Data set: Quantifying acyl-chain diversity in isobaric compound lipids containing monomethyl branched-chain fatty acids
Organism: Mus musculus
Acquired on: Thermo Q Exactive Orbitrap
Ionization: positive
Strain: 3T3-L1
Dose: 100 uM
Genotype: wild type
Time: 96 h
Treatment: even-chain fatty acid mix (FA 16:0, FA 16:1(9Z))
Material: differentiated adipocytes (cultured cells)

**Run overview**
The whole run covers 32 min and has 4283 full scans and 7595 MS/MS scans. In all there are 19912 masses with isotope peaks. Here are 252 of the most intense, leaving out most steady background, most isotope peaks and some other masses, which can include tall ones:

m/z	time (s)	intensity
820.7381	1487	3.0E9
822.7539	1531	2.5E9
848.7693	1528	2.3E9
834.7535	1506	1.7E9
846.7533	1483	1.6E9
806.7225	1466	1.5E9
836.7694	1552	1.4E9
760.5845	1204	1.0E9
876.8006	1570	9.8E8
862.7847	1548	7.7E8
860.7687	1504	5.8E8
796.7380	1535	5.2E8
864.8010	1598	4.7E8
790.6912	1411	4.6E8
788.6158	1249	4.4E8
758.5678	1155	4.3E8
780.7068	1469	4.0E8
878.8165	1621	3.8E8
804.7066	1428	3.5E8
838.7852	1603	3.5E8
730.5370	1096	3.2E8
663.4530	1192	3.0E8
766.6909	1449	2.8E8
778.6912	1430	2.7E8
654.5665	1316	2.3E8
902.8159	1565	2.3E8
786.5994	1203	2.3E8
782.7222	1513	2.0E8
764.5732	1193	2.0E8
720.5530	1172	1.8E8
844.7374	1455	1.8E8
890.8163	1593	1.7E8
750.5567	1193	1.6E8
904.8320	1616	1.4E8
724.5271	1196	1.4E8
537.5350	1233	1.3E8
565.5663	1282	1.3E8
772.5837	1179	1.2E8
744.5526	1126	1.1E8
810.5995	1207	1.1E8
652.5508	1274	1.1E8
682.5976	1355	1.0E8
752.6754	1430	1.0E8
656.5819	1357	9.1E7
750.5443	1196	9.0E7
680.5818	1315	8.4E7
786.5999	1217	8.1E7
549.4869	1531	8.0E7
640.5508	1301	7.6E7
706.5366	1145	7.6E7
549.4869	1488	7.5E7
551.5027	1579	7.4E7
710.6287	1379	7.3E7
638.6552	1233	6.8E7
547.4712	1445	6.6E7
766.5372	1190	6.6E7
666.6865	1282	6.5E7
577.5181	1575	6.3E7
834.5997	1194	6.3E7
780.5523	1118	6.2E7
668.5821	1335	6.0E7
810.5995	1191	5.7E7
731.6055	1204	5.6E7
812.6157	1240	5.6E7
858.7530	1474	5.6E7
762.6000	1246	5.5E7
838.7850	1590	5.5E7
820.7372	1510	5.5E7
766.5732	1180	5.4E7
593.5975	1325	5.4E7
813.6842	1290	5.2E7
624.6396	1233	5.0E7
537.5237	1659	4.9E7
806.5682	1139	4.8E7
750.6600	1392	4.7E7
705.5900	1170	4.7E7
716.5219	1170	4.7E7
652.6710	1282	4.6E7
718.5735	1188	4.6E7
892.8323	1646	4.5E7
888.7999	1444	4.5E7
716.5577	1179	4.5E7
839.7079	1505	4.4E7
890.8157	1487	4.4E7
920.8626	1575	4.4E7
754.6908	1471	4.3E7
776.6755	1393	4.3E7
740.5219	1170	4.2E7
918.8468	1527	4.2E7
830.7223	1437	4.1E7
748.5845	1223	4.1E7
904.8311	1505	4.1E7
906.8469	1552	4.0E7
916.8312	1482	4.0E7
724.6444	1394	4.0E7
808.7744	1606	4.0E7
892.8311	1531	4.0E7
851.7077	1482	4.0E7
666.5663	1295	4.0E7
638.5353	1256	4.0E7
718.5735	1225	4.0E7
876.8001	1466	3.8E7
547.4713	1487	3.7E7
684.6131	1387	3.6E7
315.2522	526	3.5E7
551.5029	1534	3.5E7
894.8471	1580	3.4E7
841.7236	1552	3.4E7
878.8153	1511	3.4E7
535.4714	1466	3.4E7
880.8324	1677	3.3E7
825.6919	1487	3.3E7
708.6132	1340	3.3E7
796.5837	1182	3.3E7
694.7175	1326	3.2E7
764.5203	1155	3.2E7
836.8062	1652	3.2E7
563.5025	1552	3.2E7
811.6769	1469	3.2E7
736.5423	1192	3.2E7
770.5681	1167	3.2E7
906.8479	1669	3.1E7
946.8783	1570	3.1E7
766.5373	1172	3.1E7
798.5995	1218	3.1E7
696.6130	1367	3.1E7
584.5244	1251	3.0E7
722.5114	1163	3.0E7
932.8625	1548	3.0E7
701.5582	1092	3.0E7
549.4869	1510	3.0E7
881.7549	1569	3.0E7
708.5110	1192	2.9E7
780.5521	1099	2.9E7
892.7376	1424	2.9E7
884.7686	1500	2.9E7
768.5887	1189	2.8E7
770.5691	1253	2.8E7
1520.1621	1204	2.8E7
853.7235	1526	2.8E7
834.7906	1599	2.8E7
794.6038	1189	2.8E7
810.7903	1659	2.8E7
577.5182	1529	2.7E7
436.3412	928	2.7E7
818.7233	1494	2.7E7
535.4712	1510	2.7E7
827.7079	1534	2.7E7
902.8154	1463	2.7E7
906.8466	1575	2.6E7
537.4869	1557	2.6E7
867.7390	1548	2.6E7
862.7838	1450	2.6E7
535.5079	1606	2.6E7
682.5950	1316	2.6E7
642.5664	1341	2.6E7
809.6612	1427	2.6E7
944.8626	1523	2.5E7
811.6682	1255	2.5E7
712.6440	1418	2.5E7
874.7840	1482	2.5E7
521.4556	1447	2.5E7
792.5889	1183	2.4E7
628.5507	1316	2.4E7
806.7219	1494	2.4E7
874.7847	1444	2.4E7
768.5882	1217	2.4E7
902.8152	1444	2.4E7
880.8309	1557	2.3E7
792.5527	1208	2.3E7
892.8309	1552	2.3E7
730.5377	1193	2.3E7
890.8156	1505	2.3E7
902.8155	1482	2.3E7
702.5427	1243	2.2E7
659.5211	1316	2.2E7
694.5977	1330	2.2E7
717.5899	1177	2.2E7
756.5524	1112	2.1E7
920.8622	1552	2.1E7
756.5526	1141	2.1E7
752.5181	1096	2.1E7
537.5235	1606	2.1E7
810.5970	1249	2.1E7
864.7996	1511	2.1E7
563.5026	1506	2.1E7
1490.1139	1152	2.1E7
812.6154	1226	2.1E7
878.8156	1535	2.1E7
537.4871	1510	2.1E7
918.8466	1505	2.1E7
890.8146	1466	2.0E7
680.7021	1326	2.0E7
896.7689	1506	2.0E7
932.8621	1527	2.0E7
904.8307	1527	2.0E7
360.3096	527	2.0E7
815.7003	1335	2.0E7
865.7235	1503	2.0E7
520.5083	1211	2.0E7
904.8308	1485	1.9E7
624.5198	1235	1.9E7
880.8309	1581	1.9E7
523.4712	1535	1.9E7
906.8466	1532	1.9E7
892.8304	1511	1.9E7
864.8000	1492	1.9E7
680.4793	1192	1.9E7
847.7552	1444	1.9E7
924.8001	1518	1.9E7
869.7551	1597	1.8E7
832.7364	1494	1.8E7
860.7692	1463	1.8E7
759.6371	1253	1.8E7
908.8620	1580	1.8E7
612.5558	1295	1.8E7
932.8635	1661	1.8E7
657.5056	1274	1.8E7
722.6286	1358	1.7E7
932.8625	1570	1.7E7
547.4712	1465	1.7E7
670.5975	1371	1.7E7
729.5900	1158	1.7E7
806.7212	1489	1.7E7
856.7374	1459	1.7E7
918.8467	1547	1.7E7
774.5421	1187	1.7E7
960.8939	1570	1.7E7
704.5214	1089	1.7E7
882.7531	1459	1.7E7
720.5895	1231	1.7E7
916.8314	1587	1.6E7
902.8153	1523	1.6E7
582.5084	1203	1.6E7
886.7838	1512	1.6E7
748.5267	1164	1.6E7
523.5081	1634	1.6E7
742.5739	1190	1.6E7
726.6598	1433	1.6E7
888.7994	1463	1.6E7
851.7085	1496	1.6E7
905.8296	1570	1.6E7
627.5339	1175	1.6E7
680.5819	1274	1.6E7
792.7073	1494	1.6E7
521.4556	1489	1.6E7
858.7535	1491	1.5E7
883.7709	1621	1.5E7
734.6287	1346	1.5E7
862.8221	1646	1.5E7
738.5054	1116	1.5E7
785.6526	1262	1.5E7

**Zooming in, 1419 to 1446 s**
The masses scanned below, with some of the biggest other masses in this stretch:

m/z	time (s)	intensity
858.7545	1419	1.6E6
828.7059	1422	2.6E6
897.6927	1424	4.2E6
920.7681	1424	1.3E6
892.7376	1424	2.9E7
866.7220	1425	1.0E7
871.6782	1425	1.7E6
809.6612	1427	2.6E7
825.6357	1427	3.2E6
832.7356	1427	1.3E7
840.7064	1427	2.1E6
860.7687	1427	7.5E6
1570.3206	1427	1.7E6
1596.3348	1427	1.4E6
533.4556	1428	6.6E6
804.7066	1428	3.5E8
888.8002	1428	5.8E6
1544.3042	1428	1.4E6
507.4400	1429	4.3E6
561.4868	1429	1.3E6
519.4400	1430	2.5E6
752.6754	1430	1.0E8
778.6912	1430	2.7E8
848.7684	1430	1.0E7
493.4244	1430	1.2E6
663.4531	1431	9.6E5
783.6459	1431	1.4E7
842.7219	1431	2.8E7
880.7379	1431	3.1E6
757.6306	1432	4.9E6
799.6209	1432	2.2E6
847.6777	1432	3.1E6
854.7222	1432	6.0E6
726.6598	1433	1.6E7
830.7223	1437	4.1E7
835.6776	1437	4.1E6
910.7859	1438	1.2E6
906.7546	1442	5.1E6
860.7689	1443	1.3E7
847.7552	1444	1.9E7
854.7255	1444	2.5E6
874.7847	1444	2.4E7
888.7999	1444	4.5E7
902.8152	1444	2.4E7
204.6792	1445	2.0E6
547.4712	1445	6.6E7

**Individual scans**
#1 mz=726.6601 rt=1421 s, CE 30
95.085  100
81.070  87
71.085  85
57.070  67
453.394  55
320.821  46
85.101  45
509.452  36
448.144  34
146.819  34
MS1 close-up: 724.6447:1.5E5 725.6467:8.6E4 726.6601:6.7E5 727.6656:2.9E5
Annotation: Ion C44H88NO6+, likely [M+NH4]+ of C44H84O6; structure open. Likely class: Glycerolipids.
Structure candidates for C44H84O6 [M+NH4]+, most likely first: decyl 9,10-di(octanoyloxy)octadecanoate, CCCCCCCCCCOC(=O)CCCCCCCC(OC(=O)CCCCCCC)C(CCCCCCCC)OC(=O)CCCCCCC: 0.12; (2-formyloxy-3-icosanoyloxypropyl) icosanoate, CCCCCCCCCCCCCCCCCCCC(=O)OCC(COC(=O)CCCCCCCCCCCCCCCCCCC)OC=O: 0.03; not listed: 0.85
Annotated peaks: 453.394 C28H53O4+; 95.085 C7H11+; 85.101 C6H13+; 81.070 C6H9+; 71.085 C5H11+; 57.070 C4H9+

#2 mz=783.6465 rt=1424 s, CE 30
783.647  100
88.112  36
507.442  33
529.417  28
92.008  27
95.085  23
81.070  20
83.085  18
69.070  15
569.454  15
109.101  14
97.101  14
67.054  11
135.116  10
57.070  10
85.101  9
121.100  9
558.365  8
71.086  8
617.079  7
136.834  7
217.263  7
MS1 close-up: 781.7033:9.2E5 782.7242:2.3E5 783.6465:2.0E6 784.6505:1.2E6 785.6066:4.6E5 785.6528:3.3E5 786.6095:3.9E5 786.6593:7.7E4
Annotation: Ion formula C48H88NaO6+; adduct and structure open. Likely class: Glycerolipids.
Annotated peaks: 783.647 precursor; 569.454 C35H62NaO4+; 135.116 C10H15+; 121.100 C9H13+; 109.101 C8H13+; 97.101 C7H13+; 95.085 C7H11+; 85.101 C6H13+; 83.085 C6H11+; 81.070 C6H9+; 71.086 C5H11+; 69.070 C5H9+; 67.054 C5H7+; 57.070 C4H9+

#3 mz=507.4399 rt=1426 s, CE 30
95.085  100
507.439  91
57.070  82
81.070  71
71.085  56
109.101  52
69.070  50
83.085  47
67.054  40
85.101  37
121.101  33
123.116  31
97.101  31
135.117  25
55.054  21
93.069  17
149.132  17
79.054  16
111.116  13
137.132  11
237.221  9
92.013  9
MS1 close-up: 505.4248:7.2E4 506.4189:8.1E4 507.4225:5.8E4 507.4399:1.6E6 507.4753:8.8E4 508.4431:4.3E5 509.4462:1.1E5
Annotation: Ion formula C32H59O4+; adduct and structure open. May be an in-source fragment.
Annotated peaks: 507.439 precursor; 237.221 C16H29O+; 149.132 C11H17+; 137.132 C10H17+; 135.117 C10H15+; 123.116 C9H15+; 121.101 C9H13+; 111.116 C8H15+; 109.101 C8H13+; 97.101 C7H13+; 95.085 C7H11+; 93.069 C7H9+; 85.101 C6H13+; 83.085 C6H11+; 81.070 C6H9+; 79.054 C6H7+; 71.085 C5H11+; 69.070 C5H9+; 67.054 C5H7+; 57.070 C4H9+; 55.054 C4H7+

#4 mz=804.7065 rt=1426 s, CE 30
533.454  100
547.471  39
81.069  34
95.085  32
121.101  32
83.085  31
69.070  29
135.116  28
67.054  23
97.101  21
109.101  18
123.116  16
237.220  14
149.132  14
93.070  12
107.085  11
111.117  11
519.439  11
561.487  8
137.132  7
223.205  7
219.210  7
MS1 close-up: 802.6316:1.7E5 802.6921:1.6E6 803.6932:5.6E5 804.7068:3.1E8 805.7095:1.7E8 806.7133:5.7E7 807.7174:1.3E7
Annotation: [M+NH4]+ of TG 47:3, C50H90O6 (rule-based lipid annotation).
Annotated peaks: 561.487 C36H65O4+; 547.471 C35H63O4+; 533.454 C34H61O4+; 519.439 C33H59O4+; 237.220 C16H29O+; 223.205 C15H27O+; 219.210 C16H27+; 149.132 C11H17+; 137.132 C10H17+; 135.116 C10H15+; 123.116 C9H15+; 121.101 C9H13+; 111.117 C8H15+; 109.101 C8H13+; 107.085 C8H11+; 97.101 C7H13+; 95.085 C7H11+; 93.070 C7H9+; 83.085 C6H11+; 81.069 C6H9+; 69.070 C5H9+; 67.054 C5H7+

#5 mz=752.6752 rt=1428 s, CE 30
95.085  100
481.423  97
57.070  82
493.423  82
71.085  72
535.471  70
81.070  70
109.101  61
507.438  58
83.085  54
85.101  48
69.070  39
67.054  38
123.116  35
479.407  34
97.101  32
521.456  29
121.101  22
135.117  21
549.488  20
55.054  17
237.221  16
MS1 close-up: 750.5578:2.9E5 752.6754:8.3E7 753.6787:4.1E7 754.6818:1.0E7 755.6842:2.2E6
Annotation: triacylglycerol; TG 43:1; C46H86O6; [M+NH4]+. Sum composition; the individual chains are not resolved.
Annotated peaks: 549.488 C35H65O4+; 535.471 C34H63O4+; 521.456 C33H61O4+; 507.438 C32H59O4+; 493.423 C31H57O4+; 481.423 C30H57O4+; 479.407 C30H55O4+; 237.221 C16H29O+; 135.117 C10H15+; 123.116 C9H15+; 121.101 C9H13+; 109.101 C8H13+; 97.101 C7H13+; 95.085 C7H11+; 85.101 C6H13+; 83.085 C6H11+; 81.070 C6H9+; 71.085 C5H11+; 69.070 C5H9+; 67.054 C5H7+; 57.070 C4H9+; 55.054 C4H7+

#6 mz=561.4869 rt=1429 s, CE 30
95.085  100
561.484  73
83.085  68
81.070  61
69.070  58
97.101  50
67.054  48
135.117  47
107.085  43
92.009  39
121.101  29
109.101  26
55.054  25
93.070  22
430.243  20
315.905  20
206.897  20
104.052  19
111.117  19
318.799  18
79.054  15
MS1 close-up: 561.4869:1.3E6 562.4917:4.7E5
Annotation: Ion formula C36H65O4+; adduct and structure open.
Annotated peaks: 561.484 precursor; 135.117 C10H15+; 121.101 C9H13+; 111.117 C8H15+; 109.101 C8H13+; 107.085 C8H11+; 97.101 C7H13+; 95.085 C7H11+; 93.070 C7H9+; 83.085 C6H11+; 81.070 C6H9+; 79.054 C6H7+; 69.070 C5H9+; 67.054 C5H7+; 55.054 C4H7+

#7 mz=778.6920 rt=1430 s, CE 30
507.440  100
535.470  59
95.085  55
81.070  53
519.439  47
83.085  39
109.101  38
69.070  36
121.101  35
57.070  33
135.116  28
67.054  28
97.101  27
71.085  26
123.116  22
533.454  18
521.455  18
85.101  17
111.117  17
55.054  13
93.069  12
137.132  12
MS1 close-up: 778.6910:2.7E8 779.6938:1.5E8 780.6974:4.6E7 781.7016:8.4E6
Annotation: Comes out with scan 2, and together they fit one molecule, C48H88O6, as [M+Na]+ there and [M+NH4]+ here. Level 3: TG 45:2 | C48H88O6 | [M+NH4]+.
Annotated peaks: 535.470 C34H63O4+; 533.454 C34H61O4+; 521.455 C33H61O4+; 519.439 C33H59O4+; 507.440 C32H59O4+; 137.132 C10H17+; 135.116 C10H15+; 123.116 C9H15+; 121.101 C9H13+; 111.117 C8H15+; 109.101 C8H13+; 97.101 C7H13+; 95.085 C7H11+; 93.069 C7H9+; 85.101 C6H13+; 83.085 C6H11+; 81.070 C6H9+; 71.085 C5H11+; 69.070 C5H9+; 67.054 C5H7+; 57.070 C4H9+; 55.054 C4H7+

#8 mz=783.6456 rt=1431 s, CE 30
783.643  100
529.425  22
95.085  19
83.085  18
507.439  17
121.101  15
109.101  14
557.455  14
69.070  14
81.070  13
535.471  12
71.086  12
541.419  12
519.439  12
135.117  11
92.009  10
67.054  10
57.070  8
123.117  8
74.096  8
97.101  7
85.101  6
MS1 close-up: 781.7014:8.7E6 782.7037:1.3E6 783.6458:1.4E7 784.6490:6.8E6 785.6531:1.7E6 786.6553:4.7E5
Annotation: Appears at about the same time as scan 7, and together they fit one molecule, C48H88O6, as [M+NH4]+ there and [M+Na]+ here. So this ion is probably C48H88NaO6+.
Annotated peaks: 783.643 precursor; 557.455 C36H61O4+; 535.471 C34H63O4+; 529.425 C34H57O4+; 135.117 C10H15+; 123.117 C9H15+; 121.101 C9H13+; 109.101 C8H13+; 97.101 C7H13+; 95.085 C7H11+; 85.101 C6H13+; 83.085 C6H11+; 81.070 C6H9+; 71.086 C5H11+; 69.070 C5H9+; 67.054 C5H7+; 57.070 C4H9+

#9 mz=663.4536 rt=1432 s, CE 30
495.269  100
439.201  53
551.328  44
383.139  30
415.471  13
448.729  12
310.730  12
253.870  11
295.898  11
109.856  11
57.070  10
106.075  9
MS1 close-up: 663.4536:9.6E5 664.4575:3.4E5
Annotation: Ion formula C42H64O4P+; adduct and structure open. This scan alone may not settle the call.

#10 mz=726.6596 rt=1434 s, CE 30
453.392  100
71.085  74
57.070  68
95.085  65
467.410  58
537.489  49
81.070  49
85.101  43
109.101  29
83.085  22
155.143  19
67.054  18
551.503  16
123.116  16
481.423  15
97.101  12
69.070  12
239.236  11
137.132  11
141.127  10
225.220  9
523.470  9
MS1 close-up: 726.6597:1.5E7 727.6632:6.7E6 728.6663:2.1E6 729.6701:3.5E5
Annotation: triacylglycerol; TG 41:0; C44H84O6; [M+NH4]+.
Annotated peaks: 551.503 C35H67O4+; 523.470 C33H63O4+; 481.423 C30H57O4+; 467.410 C29H55O4+; 453.392 C28H53O4+; 239.236 C16H31O+; 225.220 C15H29O+; 155.143 C10H19O+; 141.127 C9H17O+; 137.132 C10H17+; 123.116 C9H15+; 109.101 C8H13+; 97.101 C7H13+; 95.085 C7H11+; 85.101 C6H13+; 83.085 C6H11+; 81.070 C6H9+; 71.085 C5H11+; 69.070 C5H9+; 67.054 C5H7+; 57.070 C4H9+

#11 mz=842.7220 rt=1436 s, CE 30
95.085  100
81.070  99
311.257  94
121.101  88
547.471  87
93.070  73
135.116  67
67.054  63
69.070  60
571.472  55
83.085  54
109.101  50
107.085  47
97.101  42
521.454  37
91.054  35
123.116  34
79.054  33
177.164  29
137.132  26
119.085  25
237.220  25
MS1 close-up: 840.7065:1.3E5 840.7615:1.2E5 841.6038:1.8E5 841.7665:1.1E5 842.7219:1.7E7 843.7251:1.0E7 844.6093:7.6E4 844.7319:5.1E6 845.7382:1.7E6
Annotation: Lipid: TG 50:5 (C53H92O6, [M+NH4]+).
Annotated peaks: 571.472 C37H63O4+; 547.471 C35H63O4+; 521.454 C33H61O4+; 311.257 C19H35O3+; 237.220 C16H29O+; 177.164 C13H21+; 137.132 C10H17+; 135.116 C10H15+; 123.116 C9H15+; 121.101 C9H13+; 119.085 C9H11+; 109.101 C8H13+; 107.085 C8H11+; 97.101 C7H13+; 95.085 C7H11+; 93.070 C7H9+; 91.054 C7H7+; 83.085 C6H11+; 81.070 C6H9+; 79.054 C6H7+; 69.070 C5H9+; 67.054 C5H7+

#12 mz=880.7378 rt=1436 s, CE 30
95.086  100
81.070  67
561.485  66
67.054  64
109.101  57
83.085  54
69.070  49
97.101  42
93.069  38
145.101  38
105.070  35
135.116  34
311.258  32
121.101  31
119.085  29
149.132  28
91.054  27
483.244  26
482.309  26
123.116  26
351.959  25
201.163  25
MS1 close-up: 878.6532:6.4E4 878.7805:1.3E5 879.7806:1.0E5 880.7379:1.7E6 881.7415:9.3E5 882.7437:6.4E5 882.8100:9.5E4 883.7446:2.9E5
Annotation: Ion formula probably C56H98NO6+.
Annotated peaks: 561.485 C36H65O4+; 311.258 C19H35O3+; 201.163 C15H21+; 149.132 C11H17+; 145.101 C11H13+; 135.116 C10H15+; 123.116 C9H15+; 121.101 C9H13+; 119.085 C9H11+; 109.101 C8H13+; 105.070 C8H9+; 97.101 C7H13+; 95.086 C7H11+; 93.069 C7H9+; 91.054 C7H7+; 83.085 C6H11+; 81.070 C6H9+; 69.070 C5H9+; 67.054 C5H7+

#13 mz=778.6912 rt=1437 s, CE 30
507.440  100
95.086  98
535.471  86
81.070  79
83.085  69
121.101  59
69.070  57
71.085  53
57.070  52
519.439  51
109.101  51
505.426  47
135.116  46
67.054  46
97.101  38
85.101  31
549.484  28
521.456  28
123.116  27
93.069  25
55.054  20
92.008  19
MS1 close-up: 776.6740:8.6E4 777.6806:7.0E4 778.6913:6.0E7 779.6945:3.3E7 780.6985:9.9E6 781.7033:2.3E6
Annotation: This mass peaks at the same time as that of scan 2, and the two masses fit one molecule, C48H88O6, as [M+Na]+ there and [M+NH4]+ here. triacylglycerol; TG 45:2; C48H88O6; [M+NH4]+.
Annotated peaks: 549.484 C35H65O4+; 535.471 C34H63O4+; 521.456 C33H61O4+; 519.439 C33H59O4+; 507.440 C32H59O4+; 135.116 C10H15+; 123.116 C9H15+; 121.101 C9H13+; 109.101 C8H13+; 97.101 C7H13+; 95.086 C7H11+; 93.069 C7H9+; 85.101 C6H13+; 83.085 C6H11+; 81.070 C6H9+; 71.085 C5H11+; 69.070 C5H9+; 67.054 C5H7+; 57.070 C4H9+; 55.054 C4H7+

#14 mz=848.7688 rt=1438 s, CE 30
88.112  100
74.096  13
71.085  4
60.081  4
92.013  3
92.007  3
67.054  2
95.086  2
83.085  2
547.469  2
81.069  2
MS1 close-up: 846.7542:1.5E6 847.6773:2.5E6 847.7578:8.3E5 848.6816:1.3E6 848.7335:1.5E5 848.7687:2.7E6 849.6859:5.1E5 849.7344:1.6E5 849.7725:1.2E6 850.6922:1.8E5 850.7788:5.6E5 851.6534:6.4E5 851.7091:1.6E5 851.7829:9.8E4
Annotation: Ion formula C53H102NO6+; adduct and structure open. Likely class: Glycerolipids.
Annotated peaks: 71.085 C5H11+

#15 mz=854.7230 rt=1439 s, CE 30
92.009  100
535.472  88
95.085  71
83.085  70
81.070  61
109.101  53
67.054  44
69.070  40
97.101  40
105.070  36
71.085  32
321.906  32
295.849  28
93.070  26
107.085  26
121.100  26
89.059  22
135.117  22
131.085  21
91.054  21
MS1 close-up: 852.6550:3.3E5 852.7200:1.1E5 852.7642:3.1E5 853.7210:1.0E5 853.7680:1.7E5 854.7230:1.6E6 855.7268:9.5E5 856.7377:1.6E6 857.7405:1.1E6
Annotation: Ion formula probably C54H96NO6+.
Annotated peaks: 535.472 C34H63O4+; 135.117 C10H15+; 131.085 C10H11+; 121.100 C9H13+; 109.101 C8H13+; 107.085 C8H11+; 105.070 C8H9+; 97.101 C7H13+; 95.085 C7H11+; 93.070 C7H9+; 91.054 C7H7+; 83.085 C6H11+; 81.070 C6H9+; 71.085 C5H11+; 69.070 C5H9+; 67.054 C5H7+

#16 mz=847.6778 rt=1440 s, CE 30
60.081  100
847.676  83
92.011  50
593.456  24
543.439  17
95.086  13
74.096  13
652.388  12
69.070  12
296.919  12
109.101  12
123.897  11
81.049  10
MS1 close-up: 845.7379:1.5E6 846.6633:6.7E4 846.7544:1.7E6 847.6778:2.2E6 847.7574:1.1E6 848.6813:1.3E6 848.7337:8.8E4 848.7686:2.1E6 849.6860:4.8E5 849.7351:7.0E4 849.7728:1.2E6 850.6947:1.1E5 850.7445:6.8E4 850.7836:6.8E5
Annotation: Elutes with scan 11, and the two masses fit one molecule, C53H92O6, as [M+NH4]+ there and [M+Na]+ here. So this ion is probably C53H92NaO6+.

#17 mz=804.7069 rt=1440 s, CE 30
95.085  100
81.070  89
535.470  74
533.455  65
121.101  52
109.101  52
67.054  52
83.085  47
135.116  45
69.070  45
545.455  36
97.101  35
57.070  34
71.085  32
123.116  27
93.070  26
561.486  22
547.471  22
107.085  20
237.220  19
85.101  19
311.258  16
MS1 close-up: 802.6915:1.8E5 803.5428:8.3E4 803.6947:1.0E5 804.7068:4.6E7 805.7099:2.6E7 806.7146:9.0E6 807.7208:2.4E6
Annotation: Level 3: TG 47:3 | C50H90O6 | [M+NH4]+.
Annotated peaks: 561.486 C36H65O4+; 547.471 C35H63O4+; 545.455 C35H61O4+; 535.470 C34H63O4+; 533.455 C34H61O4+; 311.258 C19H35O3+; 237.220 C16H29O+; 135.116 C10H15+; 123.116 C9H15+; 121.101 C9H13+; 109.101 C8H13+; 107.085 C8H11+; 97.101 C7H13+; 95.085 C7H11+; 93.070 C7H9+; 85.101 C6H13+; 83.085 C6H11+; 81.070 C6H9+; 71.085 C5H11+; 69.070 C5H9+; 67.054 C5H7+; 57.070 C4H9+

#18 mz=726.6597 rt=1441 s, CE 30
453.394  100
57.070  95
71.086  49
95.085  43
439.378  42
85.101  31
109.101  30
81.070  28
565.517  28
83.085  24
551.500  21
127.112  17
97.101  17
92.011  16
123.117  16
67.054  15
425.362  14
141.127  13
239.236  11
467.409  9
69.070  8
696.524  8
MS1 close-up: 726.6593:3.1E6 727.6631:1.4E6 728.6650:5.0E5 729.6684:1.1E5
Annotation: Level 3: TG 41:0 | C44H84O6 | [M+NH4]+.
Annotated peaks: 565.517 C36H69O4+; 467.409 C29H55O4+; 453.394 C28H53O4+; 439.378 C27H51O4+; 425.362 C26H49O4+; 239.236 C16H31O+; 141.127 C9H17O+; 127.112 C8H15O+; 123.117 C9H15+; 109.101 C8H13+; 97.101 C7H13+; 95.085 C7H11+; 85.101 C6H13+; 83.085 C6H11+; 81.070 C6H9+; 71.086 C5H11+; 69.070 C5H9+; 67.054 C5H7+; 57.070 C4H9+

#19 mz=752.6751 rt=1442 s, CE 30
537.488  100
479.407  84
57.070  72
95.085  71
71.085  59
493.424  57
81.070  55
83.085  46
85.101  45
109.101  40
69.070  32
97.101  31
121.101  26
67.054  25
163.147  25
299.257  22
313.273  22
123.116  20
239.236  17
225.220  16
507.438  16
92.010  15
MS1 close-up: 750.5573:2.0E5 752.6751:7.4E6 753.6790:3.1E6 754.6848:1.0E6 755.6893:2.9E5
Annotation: Level 3: TG 43:1 | C46H86O6 | [M+NH4]+.
Annotated peaks: 507.438 C32H59O4+; 493.424 C31H57O4+; 479.407 C30H55O4+; 313.273 C19H37O3+; 299.257 C18H35O3+; 239.236 C16H31O+; 225.220 C15H29O+; 163.147 C12H19+; 123.116 C9H15+; 121.101 C9H13+; 109.101 C8H13+; 97.101 C7H13+; 95.085 C7H11+; 85.101 C6H13+; 83.085 C6H11+; 81.070 C6H9+; 71.085 C5H11+; 69.070 C5H9+; 67.054 C5H7+; 57.070 C4H9+

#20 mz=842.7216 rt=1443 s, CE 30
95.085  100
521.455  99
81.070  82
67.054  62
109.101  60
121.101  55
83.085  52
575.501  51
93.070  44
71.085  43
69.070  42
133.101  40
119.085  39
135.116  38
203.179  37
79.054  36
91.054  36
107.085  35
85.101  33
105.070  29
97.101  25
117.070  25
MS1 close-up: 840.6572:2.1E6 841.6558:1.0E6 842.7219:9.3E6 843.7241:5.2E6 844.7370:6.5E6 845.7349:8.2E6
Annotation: triacylglycerol; TG 50:5; C53H92O6; [M+NH4]+.
Annotated peaks: 575.501 C37H67O4+; 521.455 C33H61O4+; 203.179 C15H23+; 135.116 C10H15+; 133.101 C10H13+; 121.101 C9H13+; 119.085 C9H11+; 117.070 C9H9+; 109.101 C8H13+; 107.085 C8H11+; 105.070 C8H9+; 97.101 C7H13+; 95.085 C7H11+; 93.070 C7H9+; 91.054 C7H7+; 85.101 C6H13+; 83.085 C6H11+; 81.070 C6H9+; 79.054 C6H7+; 71.085 C5H11+; 69.070 C5H9+; 67.054 C5H7+

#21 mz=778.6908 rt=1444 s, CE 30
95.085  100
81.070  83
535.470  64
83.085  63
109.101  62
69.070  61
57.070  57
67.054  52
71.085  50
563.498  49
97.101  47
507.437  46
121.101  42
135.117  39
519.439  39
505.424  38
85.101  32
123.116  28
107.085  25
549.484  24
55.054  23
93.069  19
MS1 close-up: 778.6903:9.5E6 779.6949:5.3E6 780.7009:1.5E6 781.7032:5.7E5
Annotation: This mass peaks at the same time as that of scan 2, and the two masses fit one molecule, C48H88O6, as [M+Na]+ there and [M+NH4]+ here. Lipid: TG 45:2 (C48H88O6, [M+NH4]+).
Annotated peaks: 535.470 C34H63O4+; 519.439 C33H59O4+; 505.424 C32H57O4+; 135.117 C10H15+; 123.116 C9H15+; 121.101 C9H13+; 109.101 C8H13+; 107.085 C8H11+; 97.101 C7H13+; 95.085 C7H11+; 93.069 C7H9+; 85.101 C6H13+; 83.085 C6H11+; 81.070 C6H9+; 71.085 C5H11+; 69.070 C5H9+; 67.054 C5H7+; 57.070 C4H9+; 55.054 C4H7+

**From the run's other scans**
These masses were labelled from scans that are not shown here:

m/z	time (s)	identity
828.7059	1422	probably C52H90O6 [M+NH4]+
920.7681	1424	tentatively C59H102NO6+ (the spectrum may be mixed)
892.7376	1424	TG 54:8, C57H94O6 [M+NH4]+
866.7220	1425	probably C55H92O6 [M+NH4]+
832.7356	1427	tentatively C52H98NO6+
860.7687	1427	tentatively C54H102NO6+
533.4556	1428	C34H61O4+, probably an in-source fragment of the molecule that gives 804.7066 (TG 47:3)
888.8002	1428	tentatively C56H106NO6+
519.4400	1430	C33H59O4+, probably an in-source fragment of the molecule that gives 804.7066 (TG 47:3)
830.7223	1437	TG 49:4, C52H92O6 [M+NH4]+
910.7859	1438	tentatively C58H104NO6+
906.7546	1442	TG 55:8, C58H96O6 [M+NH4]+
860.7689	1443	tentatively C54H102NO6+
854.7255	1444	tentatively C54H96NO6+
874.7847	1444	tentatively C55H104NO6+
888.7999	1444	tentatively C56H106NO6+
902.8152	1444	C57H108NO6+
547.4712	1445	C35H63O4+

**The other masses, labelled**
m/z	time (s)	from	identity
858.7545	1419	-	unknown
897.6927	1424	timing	probably [M+Na]+ of the molecule that gives 892.7376 (TG 54:8)
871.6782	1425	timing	probably [M+Na]+ of the molecule that gives 866.7220 (C55H92O6)
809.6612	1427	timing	probably [M+Na]+ of the molecule that gives 804.7066 (TG 47:3)
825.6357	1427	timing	probably [M+K]+ of the molecule that gives 804.7066 (TG 47:3)
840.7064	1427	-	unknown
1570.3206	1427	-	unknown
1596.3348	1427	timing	probably [2M+Na]+ of the molecule that gives 804.7066 (TG 47:3)
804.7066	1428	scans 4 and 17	TG 47:3, C50H90O6 [M+NH4]+
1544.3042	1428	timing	probably [2M+Na]+ of the molecule that gives 778.6912 (TG 45:2)
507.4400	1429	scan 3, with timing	C32H59O4+, probably an in-source fragment of the molecule that gives 778.6912 (TG 45:2)
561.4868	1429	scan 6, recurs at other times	C36H65O4+ (perhaps background, or a peak's tail)
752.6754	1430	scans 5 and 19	TG 43:1, C46H86O6 [M+NH4]+
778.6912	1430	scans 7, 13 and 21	TG 45:2, C48H88O6 [M+NH4]+
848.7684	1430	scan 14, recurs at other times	C53H102NO6+ (perhaps background, or a peak's tail)
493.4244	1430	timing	probably an in-source fragment of the molecule that gives 752.6754 (TG 43:1)
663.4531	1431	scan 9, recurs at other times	probably C42H64O4P+ (perhaps background, or a peak's tail)
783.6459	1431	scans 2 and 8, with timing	probably [M+Na]+ of the molecule that gives 778.6912 (TG 45:2)
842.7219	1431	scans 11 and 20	TG 50:5, C53H92O6 [M+NH4]+
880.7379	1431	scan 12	tentatively C56H98NO6+
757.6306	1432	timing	probably [M+Na]+ of the molecule that gives 752.6754 (TG 43:1)
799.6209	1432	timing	probably [M+K]+ of the molecule that gives 778.6912 (TG 45:2)
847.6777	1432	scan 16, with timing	probably [M+Na]+ of the molecule that gives 842.7219 (TG 50:5)
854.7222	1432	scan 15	tentatively C54H96NO6+
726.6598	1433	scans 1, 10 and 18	TG 41:0, C44H84O6 [M+NH4]+
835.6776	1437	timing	probably [M+Na]+ of the molecule that gives 830.7223 (TG 49:4)
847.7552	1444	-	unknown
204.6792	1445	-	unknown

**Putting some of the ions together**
- At 1424 s, 2 masses probably come from one molecule, TG 54:8 (C57H94O6): 892.7376 [M+NH4]+ and 897.6927 [M+Na]+.
- At 1425 s, 2 masses probably come from one molecule, C55H92O6: 866.7220 [M+NH4]+ and 871.6782 [M+Na]+.
- At 1428 s, 6 masses probably come from one molecule, TG 47:3 (C50H90O6): 804.7066 [M+NH4]+, 809.6612 [M+Na]+, 825.6357 [M+K]+, 1596.3348 [2M+Na]+, 519.4400 fragment and 533.4556 fragment.
- At 1430 s, 5 masses probably come from one molecule, TG 45:2 (C48H88O6): 778.6912 [M+NH4]+, 783.6459 [M+Na]+, 799.6209 [M+K]+, 1544.3042 [2M+Na]+ and 507.4400 fragment.
- At 1430 s, 3 masses probably come from one molecule, TG 43:1 (C46H86O6): 752.6754 [M+NH4]+, 757.6306 [M+Na]+ and 493.4244 fragment.
- At 1431 s, 2 masses probably come from one molecule, TG 50:5 (C53H92O6): 842.7219 [M+NH4]+ and 847.6777 [M+Na]+.
- At 1437 s, 2 masses probably come from one molecule, TG 49:4 (C52H92O6): 830.7223 [M+NH4]+ and 835.6776 [M+Na]+.